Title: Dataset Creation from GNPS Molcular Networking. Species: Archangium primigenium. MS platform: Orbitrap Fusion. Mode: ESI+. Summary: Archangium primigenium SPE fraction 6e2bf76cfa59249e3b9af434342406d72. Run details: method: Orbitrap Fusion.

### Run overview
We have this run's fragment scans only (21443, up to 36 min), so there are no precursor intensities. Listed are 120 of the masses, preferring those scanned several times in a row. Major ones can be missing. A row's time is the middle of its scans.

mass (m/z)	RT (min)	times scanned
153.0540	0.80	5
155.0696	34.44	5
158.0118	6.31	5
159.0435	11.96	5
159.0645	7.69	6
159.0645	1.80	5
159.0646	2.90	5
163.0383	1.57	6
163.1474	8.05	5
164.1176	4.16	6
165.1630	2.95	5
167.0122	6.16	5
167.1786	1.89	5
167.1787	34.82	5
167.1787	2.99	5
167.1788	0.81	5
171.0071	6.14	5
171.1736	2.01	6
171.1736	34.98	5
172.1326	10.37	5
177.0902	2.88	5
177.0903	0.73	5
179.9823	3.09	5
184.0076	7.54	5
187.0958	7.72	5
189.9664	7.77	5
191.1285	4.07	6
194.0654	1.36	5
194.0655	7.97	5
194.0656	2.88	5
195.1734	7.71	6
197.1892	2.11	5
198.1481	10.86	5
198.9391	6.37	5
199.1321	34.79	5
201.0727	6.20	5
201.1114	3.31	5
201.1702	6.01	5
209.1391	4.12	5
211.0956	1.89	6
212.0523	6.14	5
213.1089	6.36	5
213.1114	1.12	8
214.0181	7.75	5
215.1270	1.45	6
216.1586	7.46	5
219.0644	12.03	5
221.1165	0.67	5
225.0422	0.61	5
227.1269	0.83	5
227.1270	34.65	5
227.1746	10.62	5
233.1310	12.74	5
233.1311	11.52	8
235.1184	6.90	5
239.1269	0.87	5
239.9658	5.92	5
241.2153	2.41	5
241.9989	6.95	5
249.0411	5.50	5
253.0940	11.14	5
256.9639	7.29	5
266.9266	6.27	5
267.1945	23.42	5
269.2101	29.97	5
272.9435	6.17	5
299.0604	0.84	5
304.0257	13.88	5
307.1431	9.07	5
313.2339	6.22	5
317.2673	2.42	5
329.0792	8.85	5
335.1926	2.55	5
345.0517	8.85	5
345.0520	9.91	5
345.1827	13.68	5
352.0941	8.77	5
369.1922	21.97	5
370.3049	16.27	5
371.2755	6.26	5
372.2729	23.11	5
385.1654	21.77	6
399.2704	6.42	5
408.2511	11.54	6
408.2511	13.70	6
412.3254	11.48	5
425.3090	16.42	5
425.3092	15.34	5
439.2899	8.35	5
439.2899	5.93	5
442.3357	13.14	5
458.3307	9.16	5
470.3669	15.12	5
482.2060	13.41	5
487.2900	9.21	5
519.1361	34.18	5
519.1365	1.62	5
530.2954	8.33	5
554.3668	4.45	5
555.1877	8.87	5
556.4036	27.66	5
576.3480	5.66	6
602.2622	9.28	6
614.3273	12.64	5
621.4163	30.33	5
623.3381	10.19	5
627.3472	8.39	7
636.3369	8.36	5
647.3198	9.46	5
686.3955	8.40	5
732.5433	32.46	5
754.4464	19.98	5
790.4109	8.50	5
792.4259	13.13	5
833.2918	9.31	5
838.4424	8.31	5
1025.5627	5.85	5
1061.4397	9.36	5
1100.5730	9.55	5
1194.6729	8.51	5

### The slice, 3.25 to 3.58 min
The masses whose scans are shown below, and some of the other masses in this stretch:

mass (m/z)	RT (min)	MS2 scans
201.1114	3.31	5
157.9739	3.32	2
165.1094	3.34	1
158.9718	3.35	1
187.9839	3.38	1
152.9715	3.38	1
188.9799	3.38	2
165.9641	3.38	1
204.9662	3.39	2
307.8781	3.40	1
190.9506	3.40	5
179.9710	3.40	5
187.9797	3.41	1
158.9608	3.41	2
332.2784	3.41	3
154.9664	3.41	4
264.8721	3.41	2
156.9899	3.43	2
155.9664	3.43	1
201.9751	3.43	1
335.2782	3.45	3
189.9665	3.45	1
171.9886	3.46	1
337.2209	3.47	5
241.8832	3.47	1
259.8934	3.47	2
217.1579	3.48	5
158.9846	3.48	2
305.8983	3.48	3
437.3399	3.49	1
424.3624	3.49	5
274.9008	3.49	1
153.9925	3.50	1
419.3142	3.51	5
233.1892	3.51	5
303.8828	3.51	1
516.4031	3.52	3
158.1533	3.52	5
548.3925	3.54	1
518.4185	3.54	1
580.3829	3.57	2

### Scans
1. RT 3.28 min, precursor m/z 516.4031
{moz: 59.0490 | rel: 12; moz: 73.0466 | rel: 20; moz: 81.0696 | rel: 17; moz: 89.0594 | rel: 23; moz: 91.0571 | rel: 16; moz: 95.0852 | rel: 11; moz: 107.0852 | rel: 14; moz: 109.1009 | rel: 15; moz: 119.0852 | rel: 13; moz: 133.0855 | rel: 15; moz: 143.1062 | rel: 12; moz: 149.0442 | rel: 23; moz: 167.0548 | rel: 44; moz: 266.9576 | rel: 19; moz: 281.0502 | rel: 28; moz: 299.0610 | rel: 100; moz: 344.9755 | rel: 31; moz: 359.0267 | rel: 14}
Small ions: 149.0442 C5H9O5+, 143.1062 C8H15O2+, 133.0855 C6H13O3+, 119.0852 C9H11+, 109.1009 C8H13+, 107.0852 C8H11+, 95.0852 C7H11+, 89.0594 C4H9O2+, 81.0696 C6H9+, 59.0490 C3H7O+. No formula scored well. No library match.

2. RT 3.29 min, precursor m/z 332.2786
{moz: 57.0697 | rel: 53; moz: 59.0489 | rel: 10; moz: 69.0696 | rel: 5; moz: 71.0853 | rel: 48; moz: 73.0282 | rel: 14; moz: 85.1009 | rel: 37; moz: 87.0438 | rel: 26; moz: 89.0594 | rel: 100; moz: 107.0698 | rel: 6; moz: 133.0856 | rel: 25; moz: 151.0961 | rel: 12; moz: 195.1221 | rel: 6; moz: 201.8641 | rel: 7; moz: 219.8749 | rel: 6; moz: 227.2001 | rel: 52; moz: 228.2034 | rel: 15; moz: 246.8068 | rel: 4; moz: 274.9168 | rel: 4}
Tentative composition C18H38NO4+. (p = 0.55).
Peak formulas, by exact mass: m/z 57.0697 C4H9+; m/z 59.0489 C3H7O+; m/z 69.0696 C5H9+; m/z 71.0853 C5H11+; m/z 73.0282 C3H5O2+; m/z 85.1009 C6H13+; m/z 87.0438 C4H7O2+; m/z 107.0698 C4H11O3+; m/z 151.0961 C6H15O4+ loss of C12H23N; m/z 227.2001 C14H27O2+ loss of C4H11NO2

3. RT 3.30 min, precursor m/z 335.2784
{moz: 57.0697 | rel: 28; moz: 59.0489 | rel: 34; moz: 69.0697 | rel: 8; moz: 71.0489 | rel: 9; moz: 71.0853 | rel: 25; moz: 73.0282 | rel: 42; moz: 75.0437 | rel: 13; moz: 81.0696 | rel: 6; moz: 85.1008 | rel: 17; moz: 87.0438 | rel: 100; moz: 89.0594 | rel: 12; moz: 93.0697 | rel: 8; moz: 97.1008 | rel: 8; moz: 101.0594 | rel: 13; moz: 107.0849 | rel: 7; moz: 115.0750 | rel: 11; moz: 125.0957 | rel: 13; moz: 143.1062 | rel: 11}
Tentative formulas, best first: C18H39O5+ 0.60. Top candidate: [M+H]+ of C18H38O5. Under C18H39O5+: fragments: 143.1062 C8H15O2+, 125.0957 C8H13O+, 115.0750 C6H11O2+, 107.0849 C8H11+, 101.0594 C5H9O2+, 97.1008 C7H13+, 93.0697 C7H9+, 87.0438 C4H7O2+, 85.1008 C6H13+, 81.0696 C6H9+, 75.0437 C3H7O2+, 73.0282 C3H5O2+, 71.0853 C5H11+, 71.0489 C4H7O+, 69.0697 C5H9+, 59.0489 C3H7O+, 57.0697 C4H9+. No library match.

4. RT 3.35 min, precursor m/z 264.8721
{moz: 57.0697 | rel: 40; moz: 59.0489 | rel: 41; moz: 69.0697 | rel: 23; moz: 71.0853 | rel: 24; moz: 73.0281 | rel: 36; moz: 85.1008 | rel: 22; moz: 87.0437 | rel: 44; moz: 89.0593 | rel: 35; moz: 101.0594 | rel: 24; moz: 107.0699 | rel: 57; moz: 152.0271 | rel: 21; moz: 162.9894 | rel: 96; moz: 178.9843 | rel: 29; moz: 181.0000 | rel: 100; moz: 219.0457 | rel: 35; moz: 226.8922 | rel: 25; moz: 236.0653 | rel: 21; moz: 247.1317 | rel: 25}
Small ions: 59.0489 C3H7O+, 57.0697 C4H9+. No formula scored well. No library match.

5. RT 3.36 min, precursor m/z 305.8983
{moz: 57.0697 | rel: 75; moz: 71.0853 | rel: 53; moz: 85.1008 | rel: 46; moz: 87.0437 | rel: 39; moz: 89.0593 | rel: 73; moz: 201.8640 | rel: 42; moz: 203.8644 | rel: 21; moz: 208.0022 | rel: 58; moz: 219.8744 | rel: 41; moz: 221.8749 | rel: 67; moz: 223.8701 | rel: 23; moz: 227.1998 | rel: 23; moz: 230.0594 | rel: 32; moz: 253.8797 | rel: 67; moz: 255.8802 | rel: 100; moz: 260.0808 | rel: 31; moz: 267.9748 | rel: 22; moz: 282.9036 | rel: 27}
Likely inorganic or metal-containing ion. A better scan would help confirm this. (p = 0.78)

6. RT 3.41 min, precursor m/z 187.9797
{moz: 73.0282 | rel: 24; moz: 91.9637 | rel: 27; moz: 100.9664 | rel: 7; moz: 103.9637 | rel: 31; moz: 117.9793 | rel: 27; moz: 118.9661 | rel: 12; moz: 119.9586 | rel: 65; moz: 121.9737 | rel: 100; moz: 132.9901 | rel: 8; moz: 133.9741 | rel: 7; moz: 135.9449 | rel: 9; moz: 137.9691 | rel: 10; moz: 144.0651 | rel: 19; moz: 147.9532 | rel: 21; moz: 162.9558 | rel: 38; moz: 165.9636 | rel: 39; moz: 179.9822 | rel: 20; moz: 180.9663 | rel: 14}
Likely inorganic or metal-containing ion. (p = 0.65)

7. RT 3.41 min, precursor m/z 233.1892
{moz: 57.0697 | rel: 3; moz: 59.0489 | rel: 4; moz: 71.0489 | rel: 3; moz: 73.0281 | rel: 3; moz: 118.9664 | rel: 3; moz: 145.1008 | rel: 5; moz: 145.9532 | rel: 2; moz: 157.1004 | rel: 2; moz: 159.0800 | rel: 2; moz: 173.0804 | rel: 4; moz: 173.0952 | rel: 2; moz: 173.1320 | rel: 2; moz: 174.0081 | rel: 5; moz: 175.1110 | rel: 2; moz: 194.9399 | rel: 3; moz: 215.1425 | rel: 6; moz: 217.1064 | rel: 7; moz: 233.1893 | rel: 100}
Tentative composition C16H25O+. The call may need more than this one scan.

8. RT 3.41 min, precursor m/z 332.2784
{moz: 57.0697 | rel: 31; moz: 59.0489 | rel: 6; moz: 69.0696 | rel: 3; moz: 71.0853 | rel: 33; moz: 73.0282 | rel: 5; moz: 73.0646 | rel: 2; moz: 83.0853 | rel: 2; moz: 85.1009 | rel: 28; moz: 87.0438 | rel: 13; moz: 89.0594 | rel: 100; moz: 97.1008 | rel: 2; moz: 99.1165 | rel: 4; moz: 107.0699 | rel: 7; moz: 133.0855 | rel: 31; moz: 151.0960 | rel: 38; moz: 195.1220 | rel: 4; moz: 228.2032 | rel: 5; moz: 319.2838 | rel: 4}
Tentative composition C18H38NO4+. Another ion of the same compound would help confirm this. (p = 0.72).
Peak formulas, by exact mass: m/z 57.0697 C4H9+; m/z 59.0489 C3H7O+; m/z 71.0853 C5H11+; m/z 73.0282 C3H5O2+; m/z 85.1009 C6H13+; m/z 87.0438 C4H7O2+; m/z 107.0699 C4H11O3+; m/z 151.0960 C6H15O4+ loss of C12H23N

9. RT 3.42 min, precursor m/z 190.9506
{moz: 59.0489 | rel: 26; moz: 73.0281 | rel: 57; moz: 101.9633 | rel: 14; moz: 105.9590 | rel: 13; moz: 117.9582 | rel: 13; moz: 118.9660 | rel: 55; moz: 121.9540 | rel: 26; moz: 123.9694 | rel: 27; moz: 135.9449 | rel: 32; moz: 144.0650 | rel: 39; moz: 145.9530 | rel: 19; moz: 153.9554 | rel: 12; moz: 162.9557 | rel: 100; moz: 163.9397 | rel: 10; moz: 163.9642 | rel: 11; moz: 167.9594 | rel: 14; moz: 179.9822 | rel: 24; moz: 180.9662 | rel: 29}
Likely inorganic or metal-containing ion. (p = 0.80)

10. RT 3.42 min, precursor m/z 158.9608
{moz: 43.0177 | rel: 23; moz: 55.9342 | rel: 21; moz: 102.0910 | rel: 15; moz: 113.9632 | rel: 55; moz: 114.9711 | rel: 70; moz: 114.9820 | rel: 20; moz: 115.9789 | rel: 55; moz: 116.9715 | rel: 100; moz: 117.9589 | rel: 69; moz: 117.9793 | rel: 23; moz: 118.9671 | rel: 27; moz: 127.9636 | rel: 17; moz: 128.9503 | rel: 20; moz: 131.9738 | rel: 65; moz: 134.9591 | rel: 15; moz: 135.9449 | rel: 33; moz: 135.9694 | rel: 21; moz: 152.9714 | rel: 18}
Likely inorganic or metal-containing ion. (p = 0.80)

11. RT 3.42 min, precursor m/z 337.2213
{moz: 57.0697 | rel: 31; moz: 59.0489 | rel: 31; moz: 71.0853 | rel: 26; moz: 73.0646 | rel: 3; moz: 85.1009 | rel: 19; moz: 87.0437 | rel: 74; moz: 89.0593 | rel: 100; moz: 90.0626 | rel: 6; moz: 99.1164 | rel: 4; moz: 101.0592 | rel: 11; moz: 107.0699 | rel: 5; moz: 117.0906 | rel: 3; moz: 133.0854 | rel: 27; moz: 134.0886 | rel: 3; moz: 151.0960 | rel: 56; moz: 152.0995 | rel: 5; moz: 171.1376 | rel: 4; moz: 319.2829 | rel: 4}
C16H33O7+; most likely C16H32O7 as [M+H]+. No structure assigned. (p = 0.88).
Peak formulas, by exact mass: m/z 57.0697 C4H9+; m/z 59.0489 C3H7O+; m/z 71.0853 C5H11+; m/z 85.1009 C6H13+; m/z 87.0437 C4H7O2+; m/z 89.0593 C4H9O2+; m/z 101.0592 C5H9O2+; m/z 107.0699 C4H11O3+; m/z 133.0854 C6H13O3+; m/z 151.0960 C6H15O4+ loss of C10H18O3

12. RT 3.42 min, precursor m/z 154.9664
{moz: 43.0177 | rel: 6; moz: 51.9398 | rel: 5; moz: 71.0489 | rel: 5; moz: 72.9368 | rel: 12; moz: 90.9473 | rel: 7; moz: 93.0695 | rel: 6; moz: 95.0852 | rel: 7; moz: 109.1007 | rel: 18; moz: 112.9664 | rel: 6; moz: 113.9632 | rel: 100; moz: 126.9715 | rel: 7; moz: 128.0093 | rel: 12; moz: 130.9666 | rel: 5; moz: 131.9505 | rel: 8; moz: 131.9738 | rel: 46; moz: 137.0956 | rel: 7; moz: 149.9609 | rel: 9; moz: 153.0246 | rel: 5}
Probably not a sample metabolite as such: iron adduct ion, FeC4H5NO2+. (p = 0.97)

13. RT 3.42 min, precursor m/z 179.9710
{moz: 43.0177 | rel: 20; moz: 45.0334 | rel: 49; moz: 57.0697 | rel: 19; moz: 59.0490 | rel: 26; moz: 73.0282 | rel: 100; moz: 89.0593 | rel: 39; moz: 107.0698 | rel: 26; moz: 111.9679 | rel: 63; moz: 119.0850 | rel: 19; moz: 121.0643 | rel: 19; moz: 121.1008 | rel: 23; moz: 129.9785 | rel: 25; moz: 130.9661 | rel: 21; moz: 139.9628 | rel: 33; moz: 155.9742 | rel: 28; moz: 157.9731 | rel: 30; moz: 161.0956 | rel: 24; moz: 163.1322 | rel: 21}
Small ions: 43.0177 C2H3O+. No formula scored well. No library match.

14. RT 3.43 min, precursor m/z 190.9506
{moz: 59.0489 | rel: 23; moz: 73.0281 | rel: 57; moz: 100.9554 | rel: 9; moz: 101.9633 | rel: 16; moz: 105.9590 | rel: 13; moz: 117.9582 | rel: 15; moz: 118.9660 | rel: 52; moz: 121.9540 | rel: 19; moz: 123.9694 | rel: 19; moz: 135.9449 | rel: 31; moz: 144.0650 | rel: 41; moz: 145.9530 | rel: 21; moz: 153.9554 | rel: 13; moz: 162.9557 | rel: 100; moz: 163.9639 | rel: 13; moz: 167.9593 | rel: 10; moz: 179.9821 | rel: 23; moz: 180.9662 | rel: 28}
Likely inorganic or metal-containing ion. (p = 0.80)

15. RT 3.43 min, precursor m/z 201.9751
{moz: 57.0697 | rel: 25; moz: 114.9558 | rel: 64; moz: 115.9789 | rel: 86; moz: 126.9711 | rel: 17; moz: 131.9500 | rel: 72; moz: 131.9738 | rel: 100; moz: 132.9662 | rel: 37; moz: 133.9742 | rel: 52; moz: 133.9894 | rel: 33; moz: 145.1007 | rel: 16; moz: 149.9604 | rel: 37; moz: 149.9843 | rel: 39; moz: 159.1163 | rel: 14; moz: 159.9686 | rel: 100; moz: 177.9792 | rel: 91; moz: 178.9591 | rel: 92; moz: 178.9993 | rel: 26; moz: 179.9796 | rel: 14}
Likely inorganic or metal-containing ion. (p = 0.65)

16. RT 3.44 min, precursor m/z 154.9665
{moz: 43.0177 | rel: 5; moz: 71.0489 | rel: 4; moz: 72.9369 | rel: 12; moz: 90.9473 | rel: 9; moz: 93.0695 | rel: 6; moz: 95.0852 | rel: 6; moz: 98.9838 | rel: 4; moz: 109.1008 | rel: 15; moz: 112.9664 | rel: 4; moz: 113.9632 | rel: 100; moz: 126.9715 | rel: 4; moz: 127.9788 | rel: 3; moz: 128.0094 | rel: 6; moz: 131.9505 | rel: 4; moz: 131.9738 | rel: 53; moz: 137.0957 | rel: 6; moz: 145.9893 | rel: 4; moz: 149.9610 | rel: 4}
Probably not a sample metabolite as such: iron adduct ion, FeC4H5NO2+. (p = 0.97)

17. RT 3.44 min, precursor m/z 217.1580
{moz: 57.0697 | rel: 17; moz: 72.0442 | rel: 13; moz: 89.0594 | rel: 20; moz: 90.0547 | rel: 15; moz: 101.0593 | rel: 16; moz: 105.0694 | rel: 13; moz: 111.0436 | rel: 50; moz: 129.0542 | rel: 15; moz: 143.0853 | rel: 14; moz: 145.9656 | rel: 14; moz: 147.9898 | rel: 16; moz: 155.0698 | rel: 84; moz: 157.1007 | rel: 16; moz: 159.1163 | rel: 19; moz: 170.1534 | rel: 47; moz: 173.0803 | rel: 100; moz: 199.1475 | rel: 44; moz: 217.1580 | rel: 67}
Tentative composition C15H21O+. Much of the strong signal is not assigned to this ion.

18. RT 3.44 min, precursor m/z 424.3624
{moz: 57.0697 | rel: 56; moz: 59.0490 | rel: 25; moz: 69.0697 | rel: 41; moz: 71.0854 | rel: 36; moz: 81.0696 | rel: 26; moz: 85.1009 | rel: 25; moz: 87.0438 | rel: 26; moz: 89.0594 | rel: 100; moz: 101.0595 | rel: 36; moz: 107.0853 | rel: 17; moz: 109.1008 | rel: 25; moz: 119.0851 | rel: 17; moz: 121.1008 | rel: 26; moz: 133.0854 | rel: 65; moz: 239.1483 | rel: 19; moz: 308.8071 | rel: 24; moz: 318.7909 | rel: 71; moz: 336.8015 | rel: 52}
[M+NH4]+ of C22H46O6; a weak lead is Laureth-5, CCCCCCCCCCCCOCCOCCOCCOCCOCCO or something close to it. A better scan would help confirm this. (p = 0.68).
Possible structures for C22H46O6 [M+NH4]+ (probability): 0.38 Laureth-5, CCCCCCCCCCCCOCCOCCOCCOCCOCCO; 0.62 not listed
Peak formulas, by exact mass: m/z 57.0697 C4H9+; m/z 59.0490 C3H7O+; m/z 69.0697 C5H9+; m/z 71.0854 C5H11+; m/z 81.0696 C6H9+; m/z 85.1009 C6H13+; m/z 87.0438 C4H7O2+; m/z 101.0595 C5H9O2+; m/z 107.0853 C8H11+; m/z 109.1008 C8H13+; m/z 119.0851 C9H11+; m/z 121.1008 C9H13+; m/z 239.1483 C10H23O6+ loss of C12H27N

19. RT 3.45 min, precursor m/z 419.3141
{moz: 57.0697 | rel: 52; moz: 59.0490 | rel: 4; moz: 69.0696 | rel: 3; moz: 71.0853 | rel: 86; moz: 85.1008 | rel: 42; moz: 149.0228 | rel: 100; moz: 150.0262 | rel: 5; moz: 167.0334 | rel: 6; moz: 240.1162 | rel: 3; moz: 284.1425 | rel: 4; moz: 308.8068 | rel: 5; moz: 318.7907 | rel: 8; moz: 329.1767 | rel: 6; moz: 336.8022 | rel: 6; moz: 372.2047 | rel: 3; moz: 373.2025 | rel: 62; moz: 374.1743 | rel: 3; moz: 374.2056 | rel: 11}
Small ions: 85.1008 C6H13+, 71.0853 C5H11+, 57.0697 C4H9+. No formula scored well. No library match.

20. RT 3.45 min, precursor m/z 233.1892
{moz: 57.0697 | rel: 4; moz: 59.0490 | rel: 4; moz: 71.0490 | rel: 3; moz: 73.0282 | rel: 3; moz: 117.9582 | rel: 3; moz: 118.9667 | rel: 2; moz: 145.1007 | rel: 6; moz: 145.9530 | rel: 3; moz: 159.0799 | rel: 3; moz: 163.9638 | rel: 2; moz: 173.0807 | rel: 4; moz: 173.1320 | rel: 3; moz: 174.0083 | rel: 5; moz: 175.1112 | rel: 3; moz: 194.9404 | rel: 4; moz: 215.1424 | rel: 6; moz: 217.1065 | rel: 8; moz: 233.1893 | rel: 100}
Tentative composition C16H25O+. The call may need more than this one scan.

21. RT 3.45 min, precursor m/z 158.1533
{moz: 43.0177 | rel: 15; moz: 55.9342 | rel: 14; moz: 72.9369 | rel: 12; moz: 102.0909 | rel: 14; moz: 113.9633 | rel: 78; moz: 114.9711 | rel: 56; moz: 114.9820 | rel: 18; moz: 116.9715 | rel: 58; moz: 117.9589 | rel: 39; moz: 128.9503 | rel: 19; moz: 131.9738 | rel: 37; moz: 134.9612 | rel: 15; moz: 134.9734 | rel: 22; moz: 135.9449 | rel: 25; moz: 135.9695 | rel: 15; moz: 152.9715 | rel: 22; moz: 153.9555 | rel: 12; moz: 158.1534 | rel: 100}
C9H20NO+; most likely C9H19NO as [M+H]+. No structure assigned. Much of the strong signal is not assigned to this ion.

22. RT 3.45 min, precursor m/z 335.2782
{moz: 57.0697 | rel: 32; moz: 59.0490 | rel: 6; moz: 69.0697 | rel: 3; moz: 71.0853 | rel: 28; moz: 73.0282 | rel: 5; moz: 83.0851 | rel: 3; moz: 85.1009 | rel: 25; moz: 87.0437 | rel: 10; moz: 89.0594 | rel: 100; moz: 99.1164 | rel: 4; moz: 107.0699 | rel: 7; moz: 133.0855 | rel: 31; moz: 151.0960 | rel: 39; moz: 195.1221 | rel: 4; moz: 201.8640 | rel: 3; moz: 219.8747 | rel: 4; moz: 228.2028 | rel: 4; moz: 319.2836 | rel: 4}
[M+H]+ of C18H38O5; a weak lead is 2-[2-[2-(2-decoxyethoxy)ethoxy]ethoxy]ethanol, CCCCCCCCCCOCCOCCOCCOCCO or something close to it. (p = 0.68). Likely class: Organooxygen compounds.
Peak formulas, by exact mass: m/z 57.0697 C4H9+; m/z 59.0490 C3H7O+; m/z 71.0853 C5H11+; m/z 73.0282 C3H5O2+; m/z 85.1009 C6H13+; m/z 87.0437 C4H7O2+; m/z 99.1164 C7H15+; m/z 107.0699 C4H11O3+; m/z 151.0960 C6H15O4+ loss of C12H24O; m/z 195.1221 C8H19O5+ loss of C10H20

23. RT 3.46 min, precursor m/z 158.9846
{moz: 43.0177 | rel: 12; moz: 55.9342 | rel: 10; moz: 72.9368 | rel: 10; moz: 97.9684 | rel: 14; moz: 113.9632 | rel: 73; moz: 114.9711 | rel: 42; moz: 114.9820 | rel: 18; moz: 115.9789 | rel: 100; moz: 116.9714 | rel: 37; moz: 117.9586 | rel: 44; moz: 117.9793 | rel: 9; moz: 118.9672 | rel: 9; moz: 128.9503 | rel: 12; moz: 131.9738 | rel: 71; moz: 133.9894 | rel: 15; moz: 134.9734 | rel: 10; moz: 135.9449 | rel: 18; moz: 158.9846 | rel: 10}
Likely inorganic or metal-containing ion. (p = 0.80)

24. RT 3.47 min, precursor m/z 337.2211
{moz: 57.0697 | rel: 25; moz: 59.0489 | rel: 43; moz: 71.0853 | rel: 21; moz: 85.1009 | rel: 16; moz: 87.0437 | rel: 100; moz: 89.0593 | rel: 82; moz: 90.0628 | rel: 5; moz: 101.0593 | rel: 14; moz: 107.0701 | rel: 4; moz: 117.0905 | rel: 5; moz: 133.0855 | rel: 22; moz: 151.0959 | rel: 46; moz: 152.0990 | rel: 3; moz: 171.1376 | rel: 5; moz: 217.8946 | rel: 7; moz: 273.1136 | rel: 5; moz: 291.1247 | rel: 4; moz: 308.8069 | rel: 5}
C16H33O7+; most likely C16H32O7 as [M+H]+. No structure assigned. (p = 0.87).
Peak formulas, by exact mass: m/z 57.0697 C4H9+; m/z 59.0489 C3H7O+; m/z 71.0853 C5H11+; m/z 85.1009 C6H13+; m/z 87.0437 C4H7O2+; m/z 89.0593 C4H9O2+; m/z 101.0593 C5H9O2+; m/z 117.0905 C6H13O2+; m/z 133.0855 C6H13O3+; m/z 151.0959 C6H15O4+ loss of C10H18O3; m/z 171.1376 C10H19O2+ loss of C6H14O5

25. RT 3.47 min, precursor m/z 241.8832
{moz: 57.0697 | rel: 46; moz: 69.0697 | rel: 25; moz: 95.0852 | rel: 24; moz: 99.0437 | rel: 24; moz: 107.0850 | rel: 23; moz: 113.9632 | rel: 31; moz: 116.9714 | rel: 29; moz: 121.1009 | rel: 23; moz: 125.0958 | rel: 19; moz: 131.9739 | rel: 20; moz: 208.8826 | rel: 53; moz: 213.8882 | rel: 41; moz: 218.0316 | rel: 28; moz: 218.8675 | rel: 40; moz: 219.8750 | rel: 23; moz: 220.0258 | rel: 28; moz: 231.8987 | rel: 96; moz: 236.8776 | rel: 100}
Mass differences fit CO to 213.8882. No formula scored well. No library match.

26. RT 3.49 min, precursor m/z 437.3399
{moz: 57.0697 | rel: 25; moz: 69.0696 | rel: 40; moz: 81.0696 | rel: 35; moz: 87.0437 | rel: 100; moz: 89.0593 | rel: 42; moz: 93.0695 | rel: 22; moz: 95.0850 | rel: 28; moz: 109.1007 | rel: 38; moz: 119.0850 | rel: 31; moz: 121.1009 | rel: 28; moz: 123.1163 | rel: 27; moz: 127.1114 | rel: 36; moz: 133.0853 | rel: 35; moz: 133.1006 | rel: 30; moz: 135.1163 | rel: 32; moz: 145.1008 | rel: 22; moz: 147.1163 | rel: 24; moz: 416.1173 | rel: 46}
Tentative composition C30H45O2+. (p = 0.82).
Peak formulas, by exact mass: m/z 57.0697 C4H9+; m/z 69.0696 C5H9+; m/z 81.0696 C6H9+; m/z 87.0437 C4H7O2+; m/z 93.0695 C7H9+; m/z 95.0850 C7H11+; m/z 109.1007 C8H13+; m/z 119.0850 C9H11+; m/z 121.1009 C9H13+; m/z 123.1163 C9H15+; m/z 127.1114 C8H15O+; m/z 133.1006 C10H13+; m/z 135.1163 C10H15+; m/z 145.1008 C11H13+; m/z 147.1163 C11H15+

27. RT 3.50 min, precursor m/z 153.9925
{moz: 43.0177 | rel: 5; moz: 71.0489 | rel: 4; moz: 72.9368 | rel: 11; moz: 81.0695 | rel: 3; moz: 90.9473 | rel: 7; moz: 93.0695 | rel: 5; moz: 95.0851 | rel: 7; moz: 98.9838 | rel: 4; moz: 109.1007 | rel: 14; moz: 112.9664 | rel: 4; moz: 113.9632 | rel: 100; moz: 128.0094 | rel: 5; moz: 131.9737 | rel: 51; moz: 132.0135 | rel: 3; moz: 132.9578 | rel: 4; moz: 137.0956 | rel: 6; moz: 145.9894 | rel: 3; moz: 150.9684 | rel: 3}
No formula scored well. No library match.

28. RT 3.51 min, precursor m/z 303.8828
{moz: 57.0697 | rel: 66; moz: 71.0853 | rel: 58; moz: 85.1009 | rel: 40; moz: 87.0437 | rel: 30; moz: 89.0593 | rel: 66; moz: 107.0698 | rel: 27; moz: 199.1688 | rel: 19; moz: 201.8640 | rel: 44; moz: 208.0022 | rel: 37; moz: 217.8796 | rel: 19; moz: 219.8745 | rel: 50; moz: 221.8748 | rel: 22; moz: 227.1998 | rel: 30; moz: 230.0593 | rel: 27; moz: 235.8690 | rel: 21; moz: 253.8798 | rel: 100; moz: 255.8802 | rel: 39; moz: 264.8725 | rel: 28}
Mass differences fit CH4S to 255.8802. Small ions: 89.0593 C4H9O2+, 87.0437 C4H7O2+, 85.1009 C6H13+, 71.0853 C5H11+, 57.0697 C4H9+. No formula scored well. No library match.

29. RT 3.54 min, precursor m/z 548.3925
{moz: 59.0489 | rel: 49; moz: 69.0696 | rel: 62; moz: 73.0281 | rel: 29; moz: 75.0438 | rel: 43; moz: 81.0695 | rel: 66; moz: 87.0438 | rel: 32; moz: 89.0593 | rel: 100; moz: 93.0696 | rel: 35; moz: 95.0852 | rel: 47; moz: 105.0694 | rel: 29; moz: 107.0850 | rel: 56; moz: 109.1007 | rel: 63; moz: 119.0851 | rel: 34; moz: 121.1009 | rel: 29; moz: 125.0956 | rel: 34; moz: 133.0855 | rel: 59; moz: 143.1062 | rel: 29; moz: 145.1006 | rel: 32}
Tentative composition C32H54NO6+. (p = 0.81).
Peak formulas, by exact mass: m/z 59.0489 C3H7O+; m/z 69.0696 C5H9+; m/z 73.0281 C3H5O2+; m/z 75.0438 C3H7O2+; m/z 81.0695 C6H9+; m/z 87.0438 C4H7O2+; m/z 93.0696 C7H9+; m/z 95.0852 C7H11+; m/z 105.0694 C8H9+; m/z 107.0850 C8H11+; m/z 109.1007 C8H13+; m/z 119.0851 C9H11+; m/z 121.1009 C9H13+; m/z 125.0956 C8H13O+; m/z 143.1062 C8H15O2+; m/z 145.1006 C11H13+

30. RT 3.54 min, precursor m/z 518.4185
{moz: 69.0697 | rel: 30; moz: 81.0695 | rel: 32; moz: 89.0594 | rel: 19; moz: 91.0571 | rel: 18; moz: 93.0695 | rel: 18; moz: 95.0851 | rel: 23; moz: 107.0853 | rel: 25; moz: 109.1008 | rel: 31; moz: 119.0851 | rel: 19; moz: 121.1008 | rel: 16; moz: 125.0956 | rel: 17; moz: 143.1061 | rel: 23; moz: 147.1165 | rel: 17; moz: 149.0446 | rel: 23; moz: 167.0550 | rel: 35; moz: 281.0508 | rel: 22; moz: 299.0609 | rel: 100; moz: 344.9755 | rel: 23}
Small ions: 147.1165 C11H15+, 143.1061 C8H15O2+, 125.0956 C8H13O+, 121.1008 C9H13+, 119.0851 C9H11+, 109.1008 C8H13+, 107.0853 C8H11+, 95.0851 C7H11+, 93.0695 C7H9+, 89.0594 C4H9O2+, 81.0695 C6H9+, 69.0697 C5H9+. No formula scored well. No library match.

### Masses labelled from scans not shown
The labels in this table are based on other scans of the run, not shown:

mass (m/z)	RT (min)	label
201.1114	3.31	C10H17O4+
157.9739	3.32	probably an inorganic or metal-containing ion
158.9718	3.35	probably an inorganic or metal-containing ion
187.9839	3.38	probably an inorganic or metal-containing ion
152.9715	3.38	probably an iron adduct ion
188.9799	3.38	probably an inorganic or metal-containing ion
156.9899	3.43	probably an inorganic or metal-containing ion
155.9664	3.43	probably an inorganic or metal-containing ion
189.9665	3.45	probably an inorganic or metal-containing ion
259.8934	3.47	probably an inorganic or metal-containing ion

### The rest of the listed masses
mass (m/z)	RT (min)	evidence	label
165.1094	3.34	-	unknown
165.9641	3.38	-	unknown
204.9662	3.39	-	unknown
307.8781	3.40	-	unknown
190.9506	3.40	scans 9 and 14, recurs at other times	probably an inorganic or metal-containing ion (perhaps background, or a peak's tail)
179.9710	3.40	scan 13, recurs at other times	unknown (perhaps background, or a peak's tail)
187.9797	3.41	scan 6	probably an inorganic or metal-containing ion
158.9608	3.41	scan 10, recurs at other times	probably an inorganic or metal-containing ion (perhaps background, or a peak's tail)
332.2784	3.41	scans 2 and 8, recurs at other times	tentatively C18H38NO4+ (perhaps background, or a peak's tail)
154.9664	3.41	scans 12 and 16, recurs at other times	probably an iron adduct ion (perhaps background, or a peak's tail)
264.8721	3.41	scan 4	unknown
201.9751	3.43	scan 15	probably an inorganic or metal-containing ion
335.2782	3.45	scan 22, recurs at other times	tentatively 2-[2-[2-(2-decoxyethoxy)ethoxy]ethoxy]ethanol or an isomer, C18H38O5 [M+H]+, usually a lab contaminant (perhaps background, or a peak's tail)
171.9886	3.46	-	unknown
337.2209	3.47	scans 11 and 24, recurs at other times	probably C16H32O7 [M+H]+ (perhaps background, or a peak's tail)
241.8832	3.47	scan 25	unknown
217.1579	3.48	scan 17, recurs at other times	tentatively C15H21O+ (the spectrum may be mixed) (perhaps background, or a peak's tail)
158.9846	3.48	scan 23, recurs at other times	probably an inorganic or metal-containing ion (perhaps background, or a peak's tail)
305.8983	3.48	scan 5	probably an inorganic or metal-containing ion
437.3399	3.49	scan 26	tentatively C30H45O2+
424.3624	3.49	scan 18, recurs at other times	tentatively Laureth-5 or an isomer, C22H46O6 [M+NH4]+, usually a lab contaminant (perhaps background, or a peak's tail)
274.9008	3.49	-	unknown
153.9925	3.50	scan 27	unknown
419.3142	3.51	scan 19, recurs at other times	unknown (perhaps background, or a peak's tail)
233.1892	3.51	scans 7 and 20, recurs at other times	tentatively C16H25O+ (perhaps background, or a peak's tail)
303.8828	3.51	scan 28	unknown
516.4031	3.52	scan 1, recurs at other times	unknown (perhaps background, or a peak's tail)
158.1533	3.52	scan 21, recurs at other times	probably C9H19NO [M+H]+ (the spectrum may be mixed) (perhaps background, or a peak's tail)
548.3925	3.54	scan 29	tentatively C32H54NO6+
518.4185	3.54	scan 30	unknown
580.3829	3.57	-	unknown